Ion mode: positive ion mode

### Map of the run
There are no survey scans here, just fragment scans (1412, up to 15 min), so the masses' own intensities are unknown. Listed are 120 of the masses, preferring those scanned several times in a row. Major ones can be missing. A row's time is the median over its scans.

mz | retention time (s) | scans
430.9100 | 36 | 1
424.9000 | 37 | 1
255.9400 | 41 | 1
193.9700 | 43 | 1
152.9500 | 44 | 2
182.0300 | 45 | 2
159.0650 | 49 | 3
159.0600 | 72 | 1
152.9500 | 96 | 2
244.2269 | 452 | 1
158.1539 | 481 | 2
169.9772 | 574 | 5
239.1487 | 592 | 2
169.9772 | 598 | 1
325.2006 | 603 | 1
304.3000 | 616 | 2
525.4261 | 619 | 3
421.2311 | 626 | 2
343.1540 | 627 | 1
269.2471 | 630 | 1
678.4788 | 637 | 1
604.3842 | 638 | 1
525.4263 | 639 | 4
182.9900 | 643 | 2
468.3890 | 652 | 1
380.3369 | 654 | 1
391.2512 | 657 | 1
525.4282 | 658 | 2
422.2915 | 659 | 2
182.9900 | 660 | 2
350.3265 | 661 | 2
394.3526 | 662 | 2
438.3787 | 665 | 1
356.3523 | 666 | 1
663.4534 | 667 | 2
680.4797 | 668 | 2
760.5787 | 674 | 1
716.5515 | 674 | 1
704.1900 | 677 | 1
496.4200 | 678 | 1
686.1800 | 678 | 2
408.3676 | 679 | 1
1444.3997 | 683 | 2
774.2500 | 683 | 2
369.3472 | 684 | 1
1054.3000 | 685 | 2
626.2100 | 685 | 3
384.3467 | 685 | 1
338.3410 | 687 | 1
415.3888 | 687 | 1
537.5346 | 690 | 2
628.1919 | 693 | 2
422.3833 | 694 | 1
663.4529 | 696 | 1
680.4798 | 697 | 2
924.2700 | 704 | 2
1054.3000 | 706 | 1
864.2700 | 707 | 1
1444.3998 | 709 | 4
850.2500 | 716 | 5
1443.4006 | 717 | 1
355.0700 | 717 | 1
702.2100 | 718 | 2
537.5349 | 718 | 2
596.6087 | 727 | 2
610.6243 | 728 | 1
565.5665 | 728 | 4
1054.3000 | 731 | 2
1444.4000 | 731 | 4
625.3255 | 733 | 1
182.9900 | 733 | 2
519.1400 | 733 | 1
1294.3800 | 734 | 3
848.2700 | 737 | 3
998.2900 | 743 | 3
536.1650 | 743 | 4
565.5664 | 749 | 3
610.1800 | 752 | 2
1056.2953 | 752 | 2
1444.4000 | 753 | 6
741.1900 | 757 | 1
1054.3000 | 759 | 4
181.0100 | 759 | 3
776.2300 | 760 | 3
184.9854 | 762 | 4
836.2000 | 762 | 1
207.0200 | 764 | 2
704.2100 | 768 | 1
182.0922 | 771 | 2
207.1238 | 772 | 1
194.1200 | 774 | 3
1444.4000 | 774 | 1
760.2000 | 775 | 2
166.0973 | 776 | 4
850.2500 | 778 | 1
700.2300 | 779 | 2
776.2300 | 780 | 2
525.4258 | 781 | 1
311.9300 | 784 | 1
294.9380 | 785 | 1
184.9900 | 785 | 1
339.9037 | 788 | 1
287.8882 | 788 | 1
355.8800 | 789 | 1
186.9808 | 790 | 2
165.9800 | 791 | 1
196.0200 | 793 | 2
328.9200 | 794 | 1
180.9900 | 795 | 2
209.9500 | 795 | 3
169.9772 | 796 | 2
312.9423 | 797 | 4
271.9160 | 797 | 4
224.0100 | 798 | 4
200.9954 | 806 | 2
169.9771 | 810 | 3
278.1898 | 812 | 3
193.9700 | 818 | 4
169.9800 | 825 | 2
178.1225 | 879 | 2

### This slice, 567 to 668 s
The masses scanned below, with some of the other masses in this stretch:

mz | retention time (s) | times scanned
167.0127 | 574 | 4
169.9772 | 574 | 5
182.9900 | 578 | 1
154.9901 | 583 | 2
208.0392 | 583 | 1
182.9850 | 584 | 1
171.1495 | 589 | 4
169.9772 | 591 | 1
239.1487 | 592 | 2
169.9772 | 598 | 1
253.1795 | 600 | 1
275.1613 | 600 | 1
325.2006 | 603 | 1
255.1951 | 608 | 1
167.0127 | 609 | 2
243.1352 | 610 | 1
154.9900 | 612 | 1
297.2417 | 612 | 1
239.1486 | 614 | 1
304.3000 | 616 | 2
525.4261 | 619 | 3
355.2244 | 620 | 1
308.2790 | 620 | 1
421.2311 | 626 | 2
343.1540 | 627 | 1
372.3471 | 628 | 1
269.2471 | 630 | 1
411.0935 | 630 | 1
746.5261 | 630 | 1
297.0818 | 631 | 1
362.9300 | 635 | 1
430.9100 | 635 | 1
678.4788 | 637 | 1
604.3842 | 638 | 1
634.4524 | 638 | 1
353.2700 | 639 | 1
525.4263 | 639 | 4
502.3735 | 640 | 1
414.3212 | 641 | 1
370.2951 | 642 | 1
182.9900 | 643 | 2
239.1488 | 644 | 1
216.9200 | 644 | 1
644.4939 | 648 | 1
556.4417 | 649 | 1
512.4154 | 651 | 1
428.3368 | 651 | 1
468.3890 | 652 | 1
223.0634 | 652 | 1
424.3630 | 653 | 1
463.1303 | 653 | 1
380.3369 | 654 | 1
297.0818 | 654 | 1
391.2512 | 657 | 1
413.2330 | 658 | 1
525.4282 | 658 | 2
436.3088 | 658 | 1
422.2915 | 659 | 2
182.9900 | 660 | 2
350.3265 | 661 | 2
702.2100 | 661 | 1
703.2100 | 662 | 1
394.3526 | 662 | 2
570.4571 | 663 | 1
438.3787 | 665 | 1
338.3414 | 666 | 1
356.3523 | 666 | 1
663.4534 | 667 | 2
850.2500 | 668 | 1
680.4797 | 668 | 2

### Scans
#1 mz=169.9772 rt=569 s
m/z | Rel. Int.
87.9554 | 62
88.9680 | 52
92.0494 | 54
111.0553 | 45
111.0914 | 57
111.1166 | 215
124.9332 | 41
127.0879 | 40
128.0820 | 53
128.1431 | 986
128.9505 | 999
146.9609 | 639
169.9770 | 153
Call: Likely inorganic or metal-containing ion. Estimated probability 0.80.

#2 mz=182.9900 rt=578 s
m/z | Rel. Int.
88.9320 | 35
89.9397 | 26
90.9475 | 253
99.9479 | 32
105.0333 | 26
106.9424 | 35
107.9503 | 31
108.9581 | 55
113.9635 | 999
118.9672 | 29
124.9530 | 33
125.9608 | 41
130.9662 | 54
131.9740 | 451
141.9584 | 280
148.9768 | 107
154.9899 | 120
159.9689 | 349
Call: Likely inorganic or metal-containing ion. Estimated probability 0.80.

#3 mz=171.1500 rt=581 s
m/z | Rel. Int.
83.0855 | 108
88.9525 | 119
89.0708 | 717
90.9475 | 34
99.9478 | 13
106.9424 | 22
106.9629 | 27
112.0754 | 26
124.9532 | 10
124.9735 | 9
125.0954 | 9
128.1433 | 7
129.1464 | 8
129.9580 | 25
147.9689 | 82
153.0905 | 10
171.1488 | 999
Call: Ion C9H19N2O+, likely [M+H]+ of C9H18N2O; structure open. Estimated probability 0.80.
Fragment ions: 83.0855 C6H11+ | 89.0708 C3H9N2O+ | 171.1488 precursor

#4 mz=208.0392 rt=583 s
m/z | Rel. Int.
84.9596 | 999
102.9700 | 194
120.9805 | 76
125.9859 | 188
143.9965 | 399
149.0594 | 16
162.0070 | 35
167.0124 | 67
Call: Probably not a sample metabolite as such: calcium adduct ion, CaC7H10N3O2+. Estimated probability 0.80.

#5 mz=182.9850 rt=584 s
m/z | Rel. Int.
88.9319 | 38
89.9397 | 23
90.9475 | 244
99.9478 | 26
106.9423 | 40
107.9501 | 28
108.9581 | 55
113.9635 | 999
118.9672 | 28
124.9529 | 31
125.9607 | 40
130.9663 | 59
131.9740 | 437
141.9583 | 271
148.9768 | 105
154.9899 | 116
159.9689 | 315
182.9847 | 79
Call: Probably not a sample metabolite as such: iron adduct ion, FeC5H7N2O2+. Estimated probability 0.91.

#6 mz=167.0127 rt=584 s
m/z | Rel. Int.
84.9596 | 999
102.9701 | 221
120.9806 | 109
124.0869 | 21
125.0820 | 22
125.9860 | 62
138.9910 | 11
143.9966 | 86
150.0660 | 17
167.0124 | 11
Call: Likely inorganic or metal-containing ion. Estimated probability 0.80.

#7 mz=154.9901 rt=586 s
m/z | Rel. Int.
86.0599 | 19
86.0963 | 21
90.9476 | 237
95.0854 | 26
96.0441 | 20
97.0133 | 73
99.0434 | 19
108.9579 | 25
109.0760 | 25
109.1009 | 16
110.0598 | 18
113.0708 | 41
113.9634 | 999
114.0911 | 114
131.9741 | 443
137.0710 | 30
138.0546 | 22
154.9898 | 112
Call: Likely inorganic or metal-containing ion. Estimated probability 0.80.

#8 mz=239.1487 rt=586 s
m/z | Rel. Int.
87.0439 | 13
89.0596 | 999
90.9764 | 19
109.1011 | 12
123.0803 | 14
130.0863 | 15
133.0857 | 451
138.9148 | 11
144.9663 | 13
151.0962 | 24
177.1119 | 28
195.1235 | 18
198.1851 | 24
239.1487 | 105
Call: [M+H]+ of C10H22O6; probably pentaethylene glycol, OCCOCCOCCOCCOCCO or a near isomer. Estimated probability 0.83. Likely class: Organooxygen compounds.
Chance of each structure for C10H22O6 [M+H]+: pentaethylene glycol, OCCOCCOCCOCCOCCO (0.45) | not listed (0.55)
Fragment ions: 89.0596 C4H9O2+ | 133.0857 C6H13O3+ | 239.1487 precursor

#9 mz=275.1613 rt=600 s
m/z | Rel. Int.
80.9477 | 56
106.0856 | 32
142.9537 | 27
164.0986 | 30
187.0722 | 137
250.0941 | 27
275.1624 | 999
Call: Ion formula probably C15H24NaO3+.

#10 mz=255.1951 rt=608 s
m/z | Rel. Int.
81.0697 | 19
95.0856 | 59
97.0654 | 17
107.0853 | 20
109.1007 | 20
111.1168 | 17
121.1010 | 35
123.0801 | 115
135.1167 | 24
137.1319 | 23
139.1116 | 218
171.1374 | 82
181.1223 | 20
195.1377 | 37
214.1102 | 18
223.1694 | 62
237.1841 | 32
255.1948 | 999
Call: The ion is C15H27O3+. Estimated probability 1.00.
Fragment ions: 81.0697 C6H9+ | 95.0856 C7H11+ | 97.0654 C6H9O+ | 107.0853 C8H11+ | 109.1007 C8H13+ | 111.1168 C8H15+ | 121.1010 C9H13+ | 123.0801 C8H11O+ | 135.1167 C10H15+ | 137.1319 C10H17+ | 139.1116 C9H15O+ | 171.1374 C10H19O2+ | 181.1223 C11H17O2+ | 195.1377 C12H19O2+ | 223.1694 C14H23O2+ | 237.1841 C15H25O2+ | 255.1948 precursor

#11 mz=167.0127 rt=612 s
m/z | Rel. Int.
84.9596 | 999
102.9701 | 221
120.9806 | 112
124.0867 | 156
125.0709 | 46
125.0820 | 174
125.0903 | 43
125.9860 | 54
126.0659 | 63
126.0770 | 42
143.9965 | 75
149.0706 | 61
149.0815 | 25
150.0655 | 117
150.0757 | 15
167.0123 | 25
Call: Likely inorganic or metal-containing ion. Estimated probability 0.80.

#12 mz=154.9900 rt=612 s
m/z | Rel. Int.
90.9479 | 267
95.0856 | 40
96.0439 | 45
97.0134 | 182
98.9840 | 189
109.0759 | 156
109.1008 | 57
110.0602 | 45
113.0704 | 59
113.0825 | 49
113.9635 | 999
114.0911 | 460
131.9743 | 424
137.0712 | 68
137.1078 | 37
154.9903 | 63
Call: Likely inorganic or metal-containing ion. Estimated probability 0.80.

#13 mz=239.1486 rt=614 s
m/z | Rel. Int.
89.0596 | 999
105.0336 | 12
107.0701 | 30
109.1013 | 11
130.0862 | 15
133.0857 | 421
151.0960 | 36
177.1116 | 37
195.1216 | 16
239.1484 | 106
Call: [M+H]+ of C10H22O6; probably pentaethylene glycol, OCCOCCOCCOCCOCCO or a near isomer. Estimated probability 0.81. Likely class: Organooxygen compounds.
Chance of each structure for C10H22O6 [M+H]+: pentaethylene glycol, OCCOCCOCCOCCOCCO (0.45) | not listed (0.55)
Fragment ions: 89.0596 C4H9O2+ | 133.0857 C6H13O3+ | 239.1484 precursor

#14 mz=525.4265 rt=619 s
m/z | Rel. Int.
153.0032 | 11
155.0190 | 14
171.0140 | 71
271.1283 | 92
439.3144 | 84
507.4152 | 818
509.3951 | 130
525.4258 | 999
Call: Ion C30H57N2O5+; neutral C30H56N2O5, RDBE 4; structure open.
Fragment ions: 271.1283 C12H19N2O5+ | 439.3144 C24H43N2O5+ | 507.4152 C30H55N2O4+ | 509.3951 C29H53N2O5+ | 525.4258 precursor

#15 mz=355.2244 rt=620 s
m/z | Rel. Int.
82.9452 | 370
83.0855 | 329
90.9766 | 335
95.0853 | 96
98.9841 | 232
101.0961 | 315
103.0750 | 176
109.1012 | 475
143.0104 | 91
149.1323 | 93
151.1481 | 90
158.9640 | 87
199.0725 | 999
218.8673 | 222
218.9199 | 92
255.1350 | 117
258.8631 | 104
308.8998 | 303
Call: Ion formula probably C23H31O3+. Much of the strong signal is not assigned to this ion.

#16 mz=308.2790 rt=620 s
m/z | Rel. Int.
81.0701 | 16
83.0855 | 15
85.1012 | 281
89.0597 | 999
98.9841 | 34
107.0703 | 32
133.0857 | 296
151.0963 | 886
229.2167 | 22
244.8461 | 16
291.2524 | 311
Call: Tentatively 2-[2-(2-decoxyethoxy)ethoxy]ethanol, CCCCCCCCCCOCCOCCOCCO or a related isomer (C16H34O4, [M+NH4]+). Estimated probability 0.56. Likely class: Organooxygen compounds.
Fragment ions: 85.1012 C6H13+ | 151.0963 C6H15O4+ | 291.2524 C16H35O4+

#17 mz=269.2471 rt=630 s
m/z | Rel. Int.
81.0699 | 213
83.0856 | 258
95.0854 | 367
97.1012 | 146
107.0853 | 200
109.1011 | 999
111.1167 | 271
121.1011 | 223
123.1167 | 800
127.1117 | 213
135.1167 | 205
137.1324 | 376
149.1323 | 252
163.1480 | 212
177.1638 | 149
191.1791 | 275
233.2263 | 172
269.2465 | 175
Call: Ion C17H33O2+, likely [M+H]+ of C17H32O2; structure open. Estimated probability 0.83.
Fragment ions: 81.0699 C6H9+ | 83.0856 C6H11+ | 95.0854 C7H11+ | 97.1012 C7H13+ | 107.0853 C8H11+ | 109.1011 C8H13+ | 111.1167 C8H15+ | 121.1011 C9H13+ | 123.1167 C9H15+ | 127.1117 C8H15O+ | 135.1167 C10H15+ | 137.1324 C10H17+ | 191.1791 C14H23+ | 233.2263 C17H29+ | 269.2465 precursor

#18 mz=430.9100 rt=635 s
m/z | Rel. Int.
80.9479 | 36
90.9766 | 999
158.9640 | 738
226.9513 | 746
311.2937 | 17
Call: Likely salt cluster ion. Estimated probability 0.80.

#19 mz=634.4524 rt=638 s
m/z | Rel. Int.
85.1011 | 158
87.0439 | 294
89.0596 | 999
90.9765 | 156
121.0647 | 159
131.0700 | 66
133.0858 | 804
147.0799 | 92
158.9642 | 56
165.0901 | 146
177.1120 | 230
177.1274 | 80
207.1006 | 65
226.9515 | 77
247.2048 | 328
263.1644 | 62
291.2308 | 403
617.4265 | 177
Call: Formula C33H60O10, ion [M+NH4]+. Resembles Nonoxynol-9 (CCCCCCCCCc1ccc(OCCOCCOCCOCCOCCOCCOCCOCCOCCO)cc1) but not peak for peak; possibly an isomer.
Fragment ions: 85.1011 C6H13+ | 87.0439 C4H7O2+ | 89.0596 C4H9O2+ | 121.0647 C8H9O+ | 131.0700 C6H11O3+ | 133.0858 C6H13O3+ | 147.0799 C10H11O+ | 165.0901 C10H13O2+ | 177.1120 C8H17O4+ | 247.2048 C17H27O+ | 291.2308 C19H31O2+ | 617.4265 C33H61O10+

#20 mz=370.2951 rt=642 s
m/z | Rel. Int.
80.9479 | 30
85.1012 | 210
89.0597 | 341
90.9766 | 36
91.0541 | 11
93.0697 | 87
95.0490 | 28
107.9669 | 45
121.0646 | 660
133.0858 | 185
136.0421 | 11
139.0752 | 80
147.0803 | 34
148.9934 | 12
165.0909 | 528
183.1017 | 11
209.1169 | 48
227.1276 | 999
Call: Ion C21H40NO4+, likely [M+NH4]+ of C21H36O4; structure open. Estimated probability 0.99. Likely class: Phenol ethers.
Chance of each structure for C21H36O4 [M+NH4]+: CCCCCCC(C)(C)c1ccc(OCCOCCOCCO)cc1 (0.29) | not listed (0.71)
Fragment ions: 85.1012 C6H13+ | 93.0697 C7H9+ | 121.0646 C8H9O+ | 139.0752 C8H11O2+ | 165.0909 C10H13O2+ | 227.1276 C12H19O4+

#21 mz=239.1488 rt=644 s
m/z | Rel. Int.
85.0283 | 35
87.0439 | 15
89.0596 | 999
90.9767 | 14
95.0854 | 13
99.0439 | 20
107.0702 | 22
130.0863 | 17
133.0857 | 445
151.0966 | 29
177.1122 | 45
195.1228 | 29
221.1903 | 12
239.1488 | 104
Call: The ion is C10H23O6+. Estimated probability 1.00. Likely class: Organooxygen compounds.
Fragment ions: 89.0596 C4H9O2+ | 133.0857 C6H13O3+ | 177.1122 C8H17O4+ | 239.1488 precursor

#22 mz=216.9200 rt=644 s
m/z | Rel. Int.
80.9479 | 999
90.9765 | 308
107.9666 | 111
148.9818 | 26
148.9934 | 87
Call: Likely inorganic or metal-containing ion. Estimated probability 0.80.

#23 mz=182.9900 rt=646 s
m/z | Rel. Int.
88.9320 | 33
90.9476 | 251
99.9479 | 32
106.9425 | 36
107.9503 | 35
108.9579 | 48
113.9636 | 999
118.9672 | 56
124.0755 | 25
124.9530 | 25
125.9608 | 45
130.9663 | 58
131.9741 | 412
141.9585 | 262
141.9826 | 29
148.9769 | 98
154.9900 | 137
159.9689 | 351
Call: Likely inorganic or metal-containing ion. Estimated probability 0.80.

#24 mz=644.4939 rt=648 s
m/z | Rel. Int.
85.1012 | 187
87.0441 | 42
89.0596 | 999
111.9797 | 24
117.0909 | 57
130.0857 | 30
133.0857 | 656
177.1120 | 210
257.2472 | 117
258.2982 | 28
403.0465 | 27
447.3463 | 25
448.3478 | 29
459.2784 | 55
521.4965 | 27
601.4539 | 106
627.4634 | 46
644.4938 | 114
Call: Level 3: related to the [M+NH4]+ ion of Polidocanol, CCCCCCCCCCCCOCCOCCOCCOCCOCCOCCOCCOCCOCCO, with +C2H4O (+44.0262 Da). That gives C32H66O11 ([M+NH4]+). Treat the relationship as a lead only.
Fragment ions: 85.1012 C6H13+ | 87.0441 C4H7O2+ | 89.0596 C4H9O2+ | 117.0909 C6H13O2+ | 133.0857 C6H13O3+ | 177.1120 C8H17O4+ | 257.2472 C16H33O2+ | 459.2784 C20H43O11+ | 644.4938 precursor

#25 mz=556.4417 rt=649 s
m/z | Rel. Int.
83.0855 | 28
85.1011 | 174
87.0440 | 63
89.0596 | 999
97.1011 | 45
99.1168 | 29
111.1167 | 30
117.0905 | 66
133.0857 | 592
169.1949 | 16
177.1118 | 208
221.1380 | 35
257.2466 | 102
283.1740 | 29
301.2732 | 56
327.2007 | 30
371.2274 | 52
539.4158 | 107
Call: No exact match. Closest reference: Polidocanol, CCCCCCCCCCCCOCCOCCOCCOCCOCCOCCOCCOCCOCCO ([M+NH4]+ 600.4681), shifted by -44.0262 (-C2H4O). Likely C28H58O9, observed as [M+NH4]+. Treat the relationship as a lead only.
Fragment ions: 83.0855 C6H11+ | 85.1011 C6H13+ | 87.0440 C4H7O2+ | 89.0596 C4H9O2+ | 97.1011 C7H13+ | 99.1168 C7H15+ | 111.1167 C8H15+ | 117.0905 C6H13O2+ | 133.0857 C6H13O3+ | 169.1949 C12H25+ | 177.1118 C8H17O4+ | 221.1380 C10H21O5+ | 257.2466 C16H33O2+ | 283.1740 C12H27O7+ | 301.2732 C18H37O3+ | 327.2007 C14H31O8+ | 371.2274 C16H35O9+ | 539.4158 C28H59O9+

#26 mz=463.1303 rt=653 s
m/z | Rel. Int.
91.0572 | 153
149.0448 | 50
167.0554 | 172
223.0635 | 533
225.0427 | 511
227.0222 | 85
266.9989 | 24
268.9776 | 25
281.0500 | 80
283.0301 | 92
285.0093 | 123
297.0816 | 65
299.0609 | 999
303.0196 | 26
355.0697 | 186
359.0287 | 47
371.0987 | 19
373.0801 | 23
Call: Likely siloxane background ion. Estimated probability 0.92.

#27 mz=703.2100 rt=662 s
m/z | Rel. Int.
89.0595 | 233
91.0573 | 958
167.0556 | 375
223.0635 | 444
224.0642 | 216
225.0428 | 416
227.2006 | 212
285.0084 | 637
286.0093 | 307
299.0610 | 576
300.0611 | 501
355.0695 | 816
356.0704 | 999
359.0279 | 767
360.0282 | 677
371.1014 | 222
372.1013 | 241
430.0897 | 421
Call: Likely siloxane background ion. Estimated probability 0.95.

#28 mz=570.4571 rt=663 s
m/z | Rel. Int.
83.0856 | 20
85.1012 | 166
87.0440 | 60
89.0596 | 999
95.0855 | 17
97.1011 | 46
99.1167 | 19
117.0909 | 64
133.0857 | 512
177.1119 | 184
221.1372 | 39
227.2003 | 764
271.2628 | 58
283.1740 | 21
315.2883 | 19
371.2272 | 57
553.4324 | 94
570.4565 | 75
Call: Ion C29H64NO9+, likely [M+NH4]+ of C29H60O9; structure open. Estimated probability 0.95. Likely class: Organooxygen compounds.
Fragment ions: 85.1012 C6H13+ | 87.0440 C4H7O2+ | 89.0596 C4H9O2+ | 97.1011 C7H13+ | 117.0909 C6H13O2+ | 133.0857 C6H13O3+ | 177.1119 C8H17O4+ | 227.2003 C14H27O2+ | 271.2628 C17H35O2+ | 371.2272 C16H35O9+ | 553.4324 C29H61O9+ | 570.4565 precursor

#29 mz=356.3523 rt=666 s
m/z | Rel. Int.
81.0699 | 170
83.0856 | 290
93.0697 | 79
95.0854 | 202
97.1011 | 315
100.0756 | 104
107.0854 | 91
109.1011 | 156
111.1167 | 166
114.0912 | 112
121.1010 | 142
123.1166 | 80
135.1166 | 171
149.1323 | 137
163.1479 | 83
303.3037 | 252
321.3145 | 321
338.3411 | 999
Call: The ion is C22H46NO2+. Estimated probability 1.00.
Fragment ions: 81.0699 C6H9+ | 83.0856 C6H11+ | 93.0697 C7H9+ | 95.0854 C7H11+ | 97.1011 C7H13+ | 100.0756 C5H10NO+ | 107.0854 C8H11+ | 109.1011 C8H13+ | 111.1167 C8H15+ | 114.0912 C6H12NO+ | 121.1010 C9H13+ | 123.1166 C9H15+ | 135.1166 C10H15+ | 149.1323 C11H17+ | 163.1479 C12H19+ | 303.3037 C22H39+ | 321.3145 C22H41O+ | 338.3411 C22H44NO+

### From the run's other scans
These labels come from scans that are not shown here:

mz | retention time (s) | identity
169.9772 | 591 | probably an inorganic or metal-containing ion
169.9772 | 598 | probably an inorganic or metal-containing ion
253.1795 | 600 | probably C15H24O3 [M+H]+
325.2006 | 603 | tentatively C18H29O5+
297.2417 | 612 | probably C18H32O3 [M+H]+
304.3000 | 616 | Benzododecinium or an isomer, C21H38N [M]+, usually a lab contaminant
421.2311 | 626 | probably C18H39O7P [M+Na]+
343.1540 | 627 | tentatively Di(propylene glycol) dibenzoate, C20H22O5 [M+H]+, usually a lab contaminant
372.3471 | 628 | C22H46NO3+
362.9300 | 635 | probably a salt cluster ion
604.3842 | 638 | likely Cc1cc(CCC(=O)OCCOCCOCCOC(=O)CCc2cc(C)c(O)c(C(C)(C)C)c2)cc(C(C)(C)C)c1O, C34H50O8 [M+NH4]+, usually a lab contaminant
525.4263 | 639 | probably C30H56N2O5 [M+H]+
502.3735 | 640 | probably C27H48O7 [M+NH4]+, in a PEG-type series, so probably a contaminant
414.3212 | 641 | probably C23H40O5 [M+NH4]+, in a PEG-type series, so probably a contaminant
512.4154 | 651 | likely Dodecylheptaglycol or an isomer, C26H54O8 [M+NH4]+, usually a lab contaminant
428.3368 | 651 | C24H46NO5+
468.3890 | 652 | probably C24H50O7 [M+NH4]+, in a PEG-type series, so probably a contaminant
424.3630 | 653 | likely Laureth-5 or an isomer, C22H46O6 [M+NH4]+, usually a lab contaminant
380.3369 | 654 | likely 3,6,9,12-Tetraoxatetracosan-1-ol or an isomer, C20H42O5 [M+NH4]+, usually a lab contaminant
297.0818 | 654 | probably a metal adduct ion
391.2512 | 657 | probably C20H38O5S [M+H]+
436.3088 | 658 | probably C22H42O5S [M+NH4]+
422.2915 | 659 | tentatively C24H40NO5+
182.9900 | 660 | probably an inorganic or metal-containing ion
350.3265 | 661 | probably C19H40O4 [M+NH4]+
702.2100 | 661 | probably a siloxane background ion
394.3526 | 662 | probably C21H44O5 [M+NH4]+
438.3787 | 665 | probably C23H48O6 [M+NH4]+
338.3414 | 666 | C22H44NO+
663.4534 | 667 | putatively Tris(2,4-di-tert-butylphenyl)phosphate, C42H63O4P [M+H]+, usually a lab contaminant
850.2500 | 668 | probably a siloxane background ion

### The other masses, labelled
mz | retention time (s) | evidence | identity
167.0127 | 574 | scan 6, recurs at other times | probably an inorganic or metal-containing ion (perhaps background, or a peak's tail)
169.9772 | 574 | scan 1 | probably an inorganic or metal-containing ion
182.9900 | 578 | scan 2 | probably an inorganic or metal-containing ion
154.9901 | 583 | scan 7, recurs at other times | probably an inorganic or metal-containing ion (perhaps background, or a peak's tail)
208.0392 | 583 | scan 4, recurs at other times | probably a calcium adduct ion (perhaps background, or a peak's tail)
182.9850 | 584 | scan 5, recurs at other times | probably an iron adduct ion (perhaps background, or a peak's tail)
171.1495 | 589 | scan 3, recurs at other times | probably C9H18N2O [M+H]+ (perhaps background, or a peak's tail)
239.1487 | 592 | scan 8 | likely pentaethylene glycol or an isomer, C10H22O6 [M+H]+, usually a lab contaminant
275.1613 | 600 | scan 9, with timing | probably [M+Na]+ of the molecule that gives 253.1795 (C15H24O3)
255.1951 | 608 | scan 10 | C15H27O3+
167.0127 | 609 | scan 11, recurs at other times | probably an inorganic or metal-containing ion (perhaps background, or a peak's tail)
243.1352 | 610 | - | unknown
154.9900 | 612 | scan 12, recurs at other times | probably an inorganic or metal-containing ion (perhaps background, or a peak's tail)
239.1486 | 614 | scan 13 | likely pentaethylene glycol or an isomer, C10H22O6 [M+H]+, usually a lab contaminant
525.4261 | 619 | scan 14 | C30H57N2O5+
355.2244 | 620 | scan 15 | tentatively C23H31O3+ (the spectrum may be mixed)
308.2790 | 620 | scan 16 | tentatively 2-[2-(2-decoxyethoxy)ethoxy]ethanol or an isomer, C16H34O4 [M+NH4]+, usually a lab contaminant
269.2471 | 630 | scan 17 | probably C17H32O2 [M+H]+
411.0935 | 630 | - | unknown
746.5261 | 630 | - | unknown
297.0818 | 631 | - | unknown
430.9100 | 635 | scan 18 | probably a salt cluster ion
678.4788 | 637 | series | likely a PEG-type polymer or detergent, in a series with steps of C2H4O
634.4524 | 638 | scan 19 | tentatively Nonoxynol-9 or an isomer, C33H60O10 [M+NH4]+, usually a lab contaminant
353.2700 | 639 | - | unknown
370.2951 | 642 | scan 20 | probably C21H36O4 [M+NH4]+, in a PEG-type series, so probably a contaminant
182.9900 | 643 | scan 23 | probably an inorganic or metal-containing ion
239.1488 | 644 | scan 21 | C10H23O6+
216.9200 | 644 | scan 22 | probably an inorganic or metal-containing ion
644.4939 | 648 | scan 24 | probably C32H66O11 [M+NH4]+
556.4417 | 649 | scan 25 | probably C28H58O9 [M+NH4]+, in a PEG-type series, so probably a contaminant
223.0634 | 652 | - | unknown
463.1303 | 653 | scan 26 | probably a siloxane background ion
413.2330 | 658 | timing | probably [M+Na]+ of the molecule that gives 391.2512 (C20H38O5S)
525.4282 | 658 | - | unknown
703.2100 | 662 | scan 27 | probably a siloxane background ion
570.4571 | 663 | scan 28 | probably C29H60O9 [M+NH4]+
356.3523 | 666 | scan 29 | C22H46NO2+
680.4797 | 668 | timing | probably [M+NH4]+ of the molecule that gives 663.4534 (putatively Tris(2,4-di-tert-butylphenyl)phosphate), usually a lab contaminant

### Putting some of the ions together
- At 600 s, 2 masses probably come from one molecule, C15H24O3: 253.1795 [M+H]+ and 275.1613 [M+Na]+.
- At 657 s, 2 masses probably come from one molecule, C20H38O5S: 391.2512 [M+H]+ and 413.2330 [M+Na]+.
- At 667 s, 2 masses probably come from one molecule, putatively Tris(2,4-di-tert-butylphenyl)phosphate (C42H63O4P), usually a lab contaminant: 663.4534 [M+H]+ and 680.4797 [M+NH4]+.